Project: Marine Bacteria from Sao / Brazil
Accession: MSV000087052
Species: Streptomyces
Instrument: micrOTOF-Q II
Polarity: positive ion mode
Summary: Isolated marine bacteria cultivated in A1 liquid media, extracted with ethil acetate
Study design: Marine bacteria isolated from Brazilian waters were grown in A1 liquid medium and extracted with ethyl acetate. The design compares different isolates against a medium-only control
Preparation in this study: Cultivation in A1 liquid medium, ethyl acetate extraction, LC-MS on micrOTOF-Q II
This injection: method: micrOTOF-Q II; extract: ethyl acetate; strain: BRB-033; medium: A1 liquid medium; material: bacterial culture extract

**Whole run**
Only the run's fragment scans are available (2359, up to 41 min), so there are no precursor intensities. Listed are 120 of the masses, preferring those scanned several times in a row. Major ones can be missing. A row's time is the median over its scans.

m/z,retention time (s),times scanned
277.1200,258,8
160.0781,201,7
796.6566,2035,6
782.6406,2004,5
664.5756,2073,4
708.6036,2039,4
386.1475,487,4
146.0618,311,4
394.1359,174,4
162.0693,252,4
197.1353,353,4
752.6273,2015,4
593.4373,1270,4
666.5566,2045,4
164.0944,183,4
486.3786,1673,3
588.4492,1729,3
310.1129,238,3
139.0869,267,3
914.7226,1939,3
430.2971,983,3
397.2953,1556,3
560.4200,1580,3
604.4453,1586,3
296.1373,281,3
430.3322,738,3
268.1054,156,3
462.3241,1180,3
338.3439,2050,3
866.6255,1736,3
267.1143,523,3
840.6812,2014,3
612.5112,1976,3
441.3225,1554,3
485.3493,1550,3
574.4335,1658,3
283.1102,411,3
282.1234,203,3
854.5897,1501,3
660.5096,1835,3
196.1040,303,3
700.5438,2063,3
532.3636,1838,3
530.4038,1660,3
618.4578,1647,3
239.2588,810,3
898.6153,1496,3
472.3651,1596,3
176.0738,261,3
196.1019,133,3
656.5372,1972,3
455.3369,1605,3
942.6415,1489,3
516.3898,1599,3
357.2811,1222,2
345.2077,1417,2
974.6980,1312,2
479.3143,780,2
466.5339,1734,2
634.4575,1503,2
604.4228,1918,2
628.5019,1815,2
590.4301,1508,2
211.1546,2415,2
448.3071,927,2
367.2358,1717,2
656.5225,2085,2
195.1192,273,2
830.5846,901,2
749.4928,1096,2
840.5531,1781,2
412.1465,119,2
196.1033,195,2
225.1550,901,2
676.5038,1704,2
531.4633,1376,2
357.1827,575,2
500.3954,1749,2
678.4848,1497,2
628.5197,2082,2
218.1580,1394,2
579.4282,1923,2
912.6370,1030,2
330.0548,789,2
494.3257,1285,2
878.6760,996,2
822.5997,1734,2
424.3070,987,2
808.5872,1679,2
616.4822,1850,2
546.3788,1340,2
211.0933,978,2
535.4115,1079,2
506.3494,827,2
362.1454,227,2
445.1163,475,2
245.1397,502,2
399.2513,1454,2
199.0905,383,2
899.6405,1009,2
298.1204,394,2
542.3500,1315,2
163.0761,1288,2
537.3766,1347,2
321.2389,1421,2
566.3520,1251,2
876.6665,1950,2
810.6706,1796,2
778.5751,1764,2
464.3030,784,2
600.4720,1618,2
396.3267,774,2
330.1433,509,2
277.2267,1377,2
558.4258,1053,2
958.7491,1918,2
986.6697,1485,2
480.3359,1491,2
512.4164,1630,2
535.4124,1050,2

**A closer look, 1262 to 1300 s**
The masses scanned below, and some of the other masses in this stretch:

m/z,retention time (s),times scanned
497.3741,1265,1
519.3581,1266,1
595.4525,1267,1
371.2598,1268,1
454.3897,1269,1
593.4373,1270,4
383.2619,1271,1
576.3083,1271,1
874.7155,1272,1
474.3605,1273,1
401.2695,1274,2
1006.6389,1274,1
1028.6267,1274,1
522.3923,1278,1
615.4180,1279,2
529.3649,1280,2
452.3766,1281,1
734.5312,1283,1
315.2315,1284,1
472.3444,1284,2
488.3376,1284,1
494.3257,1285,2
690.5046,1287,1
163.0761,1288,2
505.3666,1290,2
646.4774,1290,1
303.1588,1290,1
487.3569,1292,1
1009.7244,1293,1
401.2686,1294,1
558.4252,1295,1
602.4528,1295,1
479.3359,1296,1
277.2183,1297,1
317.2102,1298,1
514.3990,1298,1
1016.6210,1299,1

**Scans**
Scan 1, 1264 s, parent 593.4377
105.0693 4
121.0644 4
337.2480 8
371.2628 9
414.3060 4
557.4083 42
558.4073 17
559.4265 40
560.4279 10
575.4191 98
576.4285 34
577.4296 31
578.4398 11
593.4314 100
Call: Mass differences fit H2O to 575.4191, 2 H2O to 557.4083.

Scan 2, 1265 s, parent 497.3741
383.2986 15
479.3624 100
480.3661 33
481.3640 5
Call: Candidate ion formulas, none certain: C24H54N2O6P+, score 0.27. Mass differences fit H2O to 479.3624.

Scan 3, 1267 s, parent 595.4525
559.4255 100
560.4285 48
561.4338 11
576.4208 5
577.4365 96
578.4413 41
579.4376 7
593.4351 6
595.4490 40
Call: Likely formula C37H58N2O4 ([M+H]+, ion C37H59N2O4+). Estimated probability 0.90. Class: Steroids and steroid derivatives.
Assigned peaks:
- 595.4490 C37H59N2O4+ (precursor)
- 577.4365 C37H57N2O3+ loss of H2O
- 559.4255 C37H55N2O2+ loss of 2 H2O
Structure candidates for C37H58N2O4 [M+H]+, most likely first:
- CC(CCC(=O)NCCCCCNC(=O)Cc1ccccc1)C1CCC2C3CCC4CC(O)CCC4(C)C3CC(O)C12C (in silico) 0.14
- something else 0.86

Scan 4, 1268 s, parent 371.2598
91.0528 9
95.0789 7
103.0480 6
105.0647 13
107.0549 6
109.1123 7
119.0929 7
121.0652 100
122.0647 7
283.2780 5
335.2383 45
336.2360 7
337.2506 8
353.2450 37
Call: Ion formula probably C24H35O3+. Estimated probability 0.82.
Assigned peaks:
- 353.2450 C24H33O2+ loss of H2O
- 335.2383 C24H31O+ loss of 2 H2O
- 121.0652 C8H9O+
- 91.0528 C7H7+

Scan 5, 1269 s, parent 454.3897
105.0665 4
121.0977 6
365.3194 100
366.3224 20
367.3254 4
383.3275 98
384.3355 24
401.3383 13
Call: Ion formula probably C27H52NO4+. Estimated probability 0.68.
Assigned peaks:
- 401.3383 C27H45O2+ loss of 2 H2O + NH3
- 383.3275 C27H43O+
- 365.3194 C27H41+
Structure candidates for C27H48O4 [M+NH4]+, most likely first:
- Cholestane-3,7,12,25-tetrol, CC(CCCC(C)(C)O)C1CCC2C3C(O)CC4CC(O)CCC4(C)C3CC(O)C12C 0.08
- 5beta-Cholestane-3alpha,7alpha,12alpha,23-tetrol, CC(C)CC(O)CC(C)C1CCC2C3C(O)CC4CC(O)CCC4(C)C3CC(O)C12C 0.05
- 5beta-cholestane-3alpha,7alpha,12alpha,24-tetrol, CC(C)C(O)CCC(C)C1CCC2C3C(O)CC4CC(O)CCC4(C)C3CC(O)C12C 0.04
- 5beta-cholestane-3alpha,7alpha,12alpha,26-tetrol, CC(CO)CCCC(C)C1CCC2C3C(O)CC4CC(O)CCC4(C)C3CC(O)C12C 0.03
- something else 0.80

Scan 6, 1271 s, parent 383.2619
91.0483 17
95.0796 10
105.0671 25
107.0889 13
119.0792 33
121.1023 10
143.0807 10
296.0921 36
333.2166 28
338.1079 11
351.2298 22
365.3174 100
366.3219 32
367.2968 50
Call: Mass differences fit CH4O to 351.2298. Low-mass fragments fit 121.1023 C9H13+, 119.0792 C4H11N2O2+.

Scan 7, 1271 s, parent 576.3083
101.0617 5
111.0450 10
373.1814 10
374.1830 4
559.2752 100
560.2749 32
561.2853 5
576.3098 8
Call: Candidate ion formulas, none certain: C29H48NNaO7P+, score 0.10. Mass differences fit NH3 to 559.2752. Low-mass fragments fit 111.0450 C6H7O2+.

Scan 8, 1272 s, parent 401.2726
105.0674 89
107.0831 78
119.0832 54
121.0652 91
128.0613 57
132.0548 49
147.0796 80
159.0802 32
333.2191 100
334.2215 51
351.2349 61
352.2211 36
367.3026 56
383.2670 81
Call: No confident match or formula.

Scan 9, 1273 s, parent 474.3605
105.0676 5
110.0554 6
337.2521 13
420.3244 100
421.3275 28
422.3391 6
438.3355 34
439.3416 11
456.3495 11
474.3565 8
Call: Ion formula C29H48NO4+; adduct and structure open. Estimated probability 0.96.
Assigned peaks:
- 474.3565 C29H48NO4+ (precursor)
- 456.3495 C29H46NO3+ loss of H2O
- 438.3355 C29H44NO2+ loss of 2 H2O
- 420.3244 C29H42NO+ loss of 3 H2O
- 105.0676 C8H9+

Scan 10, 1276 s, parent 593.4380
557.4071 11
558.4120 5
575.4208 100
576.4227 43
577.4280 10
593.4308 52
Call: Mass differences fit H2O to 575.4208, 2 H2O to 557.4071.

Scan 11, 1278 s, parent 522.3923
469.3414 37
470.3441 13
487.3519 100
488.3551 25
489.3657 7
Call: Candidate ion formulas, none certain: C29H52N3O5+, score 0.10. Mass differences fit H2O + NH3 to 487.3519.

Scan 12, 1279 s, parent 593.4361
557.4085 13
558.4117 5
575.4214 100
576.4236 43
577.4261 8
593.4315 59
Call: Mass differences fit H2O to 575.4214, 2 H2O to 557.4085.

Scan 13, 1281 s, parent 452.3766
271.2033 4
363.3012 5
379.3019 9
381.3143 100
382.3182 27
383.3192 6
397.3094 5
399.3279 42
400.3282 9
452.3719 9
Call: Ion formula probably C27H50NO4+. Estimated probability 0.66.
Assigned peaks:
- 452.3719 C27H50NO4+ (precursor)
- 399.3279 C27H43O2+ loss of 2 H2O + NH3
- 381.3143 C27H41O+
- 363.3012 C27H39+
Structure candidates for C27H46O4 [M+NH4]+, most likely first:
- 7alpha,12alpha,24-trihydroxy-5beta-cholestan-3-one, CC(C)C(O)CCC(C)C1CCC2C3C(O)CC4CC(=O)CCC4(C)C3CC(O)C12C 0.04
- 5alpha-Cholest-25-ene-3alpha,7alpha,12alpha,26-tetrol, CC(=CO)CCCC(C)C1CCC2C3C(O)CC4CC(O)CCC4(C)C3CC(O)C12C 0.04
- 3alpha,12alpha,25-Trihydroxy-5beta-cholestan-7-one, CC(CCCC(C)(C)O)C1CCC2C3C(=O)CC4CC(O)CCC4(C)C3CC(O)C12C 0.03
- something else 0.89

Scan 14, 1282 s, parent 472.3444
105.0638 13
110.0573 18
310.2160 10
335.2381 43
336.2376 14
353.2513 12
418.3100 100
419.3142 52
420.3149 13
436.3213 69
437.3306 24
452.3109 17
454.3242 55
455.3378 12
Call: Mass differences fit 2 H2O to 436.3213, 3 H2O to 418.3100. Low-mass fragments fit 105.0638 C3H9N2O2+.

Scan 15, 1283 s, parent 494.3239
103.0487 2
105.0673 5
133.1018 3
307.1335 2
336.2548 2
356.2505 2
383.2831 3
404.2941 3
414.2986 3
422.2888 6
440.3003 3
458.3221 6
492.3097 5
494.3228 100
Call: Ion formula probably C26H44N3O6+. This spectrum alone may not be enough to confirm it.

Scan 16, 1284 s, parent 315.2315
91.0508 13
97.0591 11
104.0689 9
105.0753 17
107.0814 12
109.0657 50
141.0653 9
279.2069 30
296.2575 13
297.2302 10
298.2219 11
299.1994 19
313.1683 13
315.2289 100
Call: Mass differences fit 2 H2O to 279.2069. Low-mass fragments fit 109.0657 C7H9O+, 104.0689 C4H10NO2+.

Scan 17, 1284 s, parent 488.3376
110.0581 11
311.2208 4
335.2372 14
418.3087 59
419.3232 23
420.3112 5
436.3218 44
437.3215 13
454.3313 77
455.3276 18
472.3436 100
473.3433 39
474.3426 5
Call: Ion formula probably C29H46NO5+. This ion alone may not settle the call.

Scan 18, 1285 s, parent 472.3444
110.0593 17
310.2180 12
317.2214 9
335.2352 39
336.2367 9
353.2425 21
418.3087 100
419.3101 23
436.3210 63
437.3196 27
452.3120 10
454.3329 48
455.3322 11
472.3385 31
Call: Mass differences fit H2O to 454.3329, 2 H2O to 436.3210, 3 H2O to 418.3087.

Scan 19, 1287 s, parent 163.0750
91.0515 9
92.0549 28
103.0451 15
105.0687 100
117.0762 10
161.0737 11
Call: Tentatively Safrole, C=CCc1ccc2c(c1)OCO2 (C10H10O2, [M+H]+). Estimated probability 0.52.
Assigned peaks:
- 105.0687 C8H9+ loss of C2H2O2
Structure candidates for C10H10O2 [M+H]+, most likely first:
- Safrole, C=CCc1ccc2c(c1)OCO2 0.52
- something else 0.48

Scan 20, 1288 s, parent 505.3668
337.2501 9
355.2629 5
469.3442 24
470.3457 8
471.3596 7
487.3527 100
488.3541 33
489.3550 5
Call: Likely formula C29H48N2O5 ([M+H]+, ion C29H49N2O5+). Estimated probability 0.75.
Assigned peaks:
- 487.3527 C29H47N2O4+ loss of H2O
- 469.3442 C29H45N2O3+ loss of 2 H2O
- 355.2629 C24H35O2+ loss of C5H14N2O3
- 337.2501 C19H33N2O3+ loss of C10H16O2

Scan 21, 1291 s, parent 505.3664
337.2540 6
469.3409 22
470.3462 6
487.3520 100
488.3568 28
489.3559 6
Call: Ion formula probably C29H49N2O5+. Estimated probability 0.76.
Assigned peaks:
- 487.3520 C29H47N2O4+ loss of H2O
- 469.3409 C29H45N2O3+ loss of 2 H2O

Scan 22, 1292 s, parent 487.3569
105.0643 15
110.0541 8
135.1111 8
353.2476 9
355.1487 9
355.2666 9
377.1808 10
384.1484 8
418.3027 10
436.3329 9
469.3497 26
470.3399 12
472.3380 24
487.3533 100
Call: Ion formula probably C29H47N2O4+. This ion alone may not settle the call.

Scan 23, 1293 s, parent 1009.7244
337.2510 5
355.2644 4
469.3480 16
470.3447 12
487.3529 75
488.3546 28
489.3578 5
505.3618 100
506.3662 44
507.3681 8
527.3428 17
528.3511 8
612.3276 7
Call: Comes out with scan 20, and the two masses fit one molecule, C29H48N2O5, as [M+H]+ there and [2M+H]+ here. The ion is then C58H97N4O10+.
Assigned peaks:
- 612.3276 C33H46N3O8+
- 355.2644 C24H35O2+
- 337.2510 C24H33O+

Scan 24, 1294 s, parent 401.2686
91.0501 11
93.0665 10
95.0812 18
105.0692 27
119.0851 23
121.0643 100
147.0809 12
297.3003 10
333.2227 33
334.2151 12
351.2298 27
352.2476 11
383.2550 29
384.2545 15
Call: Ion formula probably C25H37O4+. Estimated probability 0.84.
Assigned peaks:
- 383.2550 C25H35O3+ loss of H2O
- 351.2298 C24H31O2+
- 333.2227 C24H29O+
- 147.0809 C10H11O+
- 121.0643 C8H9O+
- 119.0851 C9H11+
- 105.0692 C8H9+

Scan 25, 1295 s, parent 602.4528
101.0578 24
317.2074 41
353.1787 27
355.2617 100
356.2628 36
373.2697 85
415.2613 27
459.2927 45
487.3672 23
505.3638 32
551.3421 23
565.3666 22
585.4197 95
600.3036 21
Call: Mass differences fit NH3 to 585.4197.

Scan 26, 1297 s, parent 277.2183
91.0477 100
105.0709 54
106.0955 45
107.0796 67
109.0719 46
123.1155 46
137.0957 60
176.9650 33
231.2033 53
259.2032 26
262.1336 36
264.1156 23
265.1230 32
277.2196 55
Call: Mass differences fit H2O to 259.2032. Low-mass fragments fit 106.0955 C3H12N3O+.

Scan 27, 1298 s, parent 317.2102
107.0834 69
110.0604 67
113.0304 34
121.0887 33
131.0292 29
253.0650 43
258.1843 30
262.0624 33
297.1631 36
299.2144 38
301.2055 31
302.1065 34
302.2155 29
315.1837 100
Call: No confident match or formula.

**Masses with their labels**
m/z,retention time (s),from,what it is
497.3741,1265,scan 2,unknown
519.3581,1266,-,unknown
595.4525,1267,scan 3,probably C37H58N2O4 [M+H]+
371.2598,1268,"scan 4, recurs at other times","tentatively C24H35O3+ (perhaps background, or a peak's tail)"
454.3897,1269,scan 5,tentatively C27H52NO4+
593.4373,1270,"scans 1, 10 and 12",unknown
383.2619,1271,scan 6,unknown
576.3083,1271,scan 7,unknown
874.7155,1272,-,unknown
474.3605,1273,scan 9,C29H48NO4+
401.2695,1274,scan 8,unknown
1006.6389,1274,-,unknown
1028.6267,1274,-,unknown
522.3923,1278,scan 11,unknown
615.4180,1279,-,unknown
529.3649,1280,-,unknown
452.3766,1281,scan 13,tentatively C27H50NO4+
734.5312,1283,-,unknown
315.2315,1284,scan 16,unknown
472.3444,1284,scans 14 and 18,unknown
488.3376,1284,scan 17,tentatively C29H46NO5+
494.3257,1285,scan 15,tentatively C26H44N3O6+
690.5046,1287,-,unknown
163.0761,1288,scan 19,"tentatively Safrole, C10H10O2 [M+H]+"
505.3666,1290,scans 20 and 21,probably C29H48N2O5 [M+H]+
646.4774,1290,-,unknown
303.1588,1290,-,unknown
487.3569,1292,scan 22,tentatively C29H47N2O4+
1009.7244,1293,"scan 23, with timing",probably [2M+H]+ of the molecule that gives 505.3666 (C29H48N2O5)
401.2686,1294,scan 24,tentatively C25H37O4+
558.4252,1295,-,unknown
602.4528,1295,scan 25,unknown
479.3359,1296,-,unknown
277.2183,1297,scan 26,unknown
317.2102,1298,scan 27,unknown
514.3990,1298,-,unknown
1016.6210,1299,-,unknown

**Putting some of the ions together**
- At 1290 s, 2 masses probably come from one molecule, C29H48N2O5: 505.3666 [M+H]+ and 1009.7244 [2M+H]+.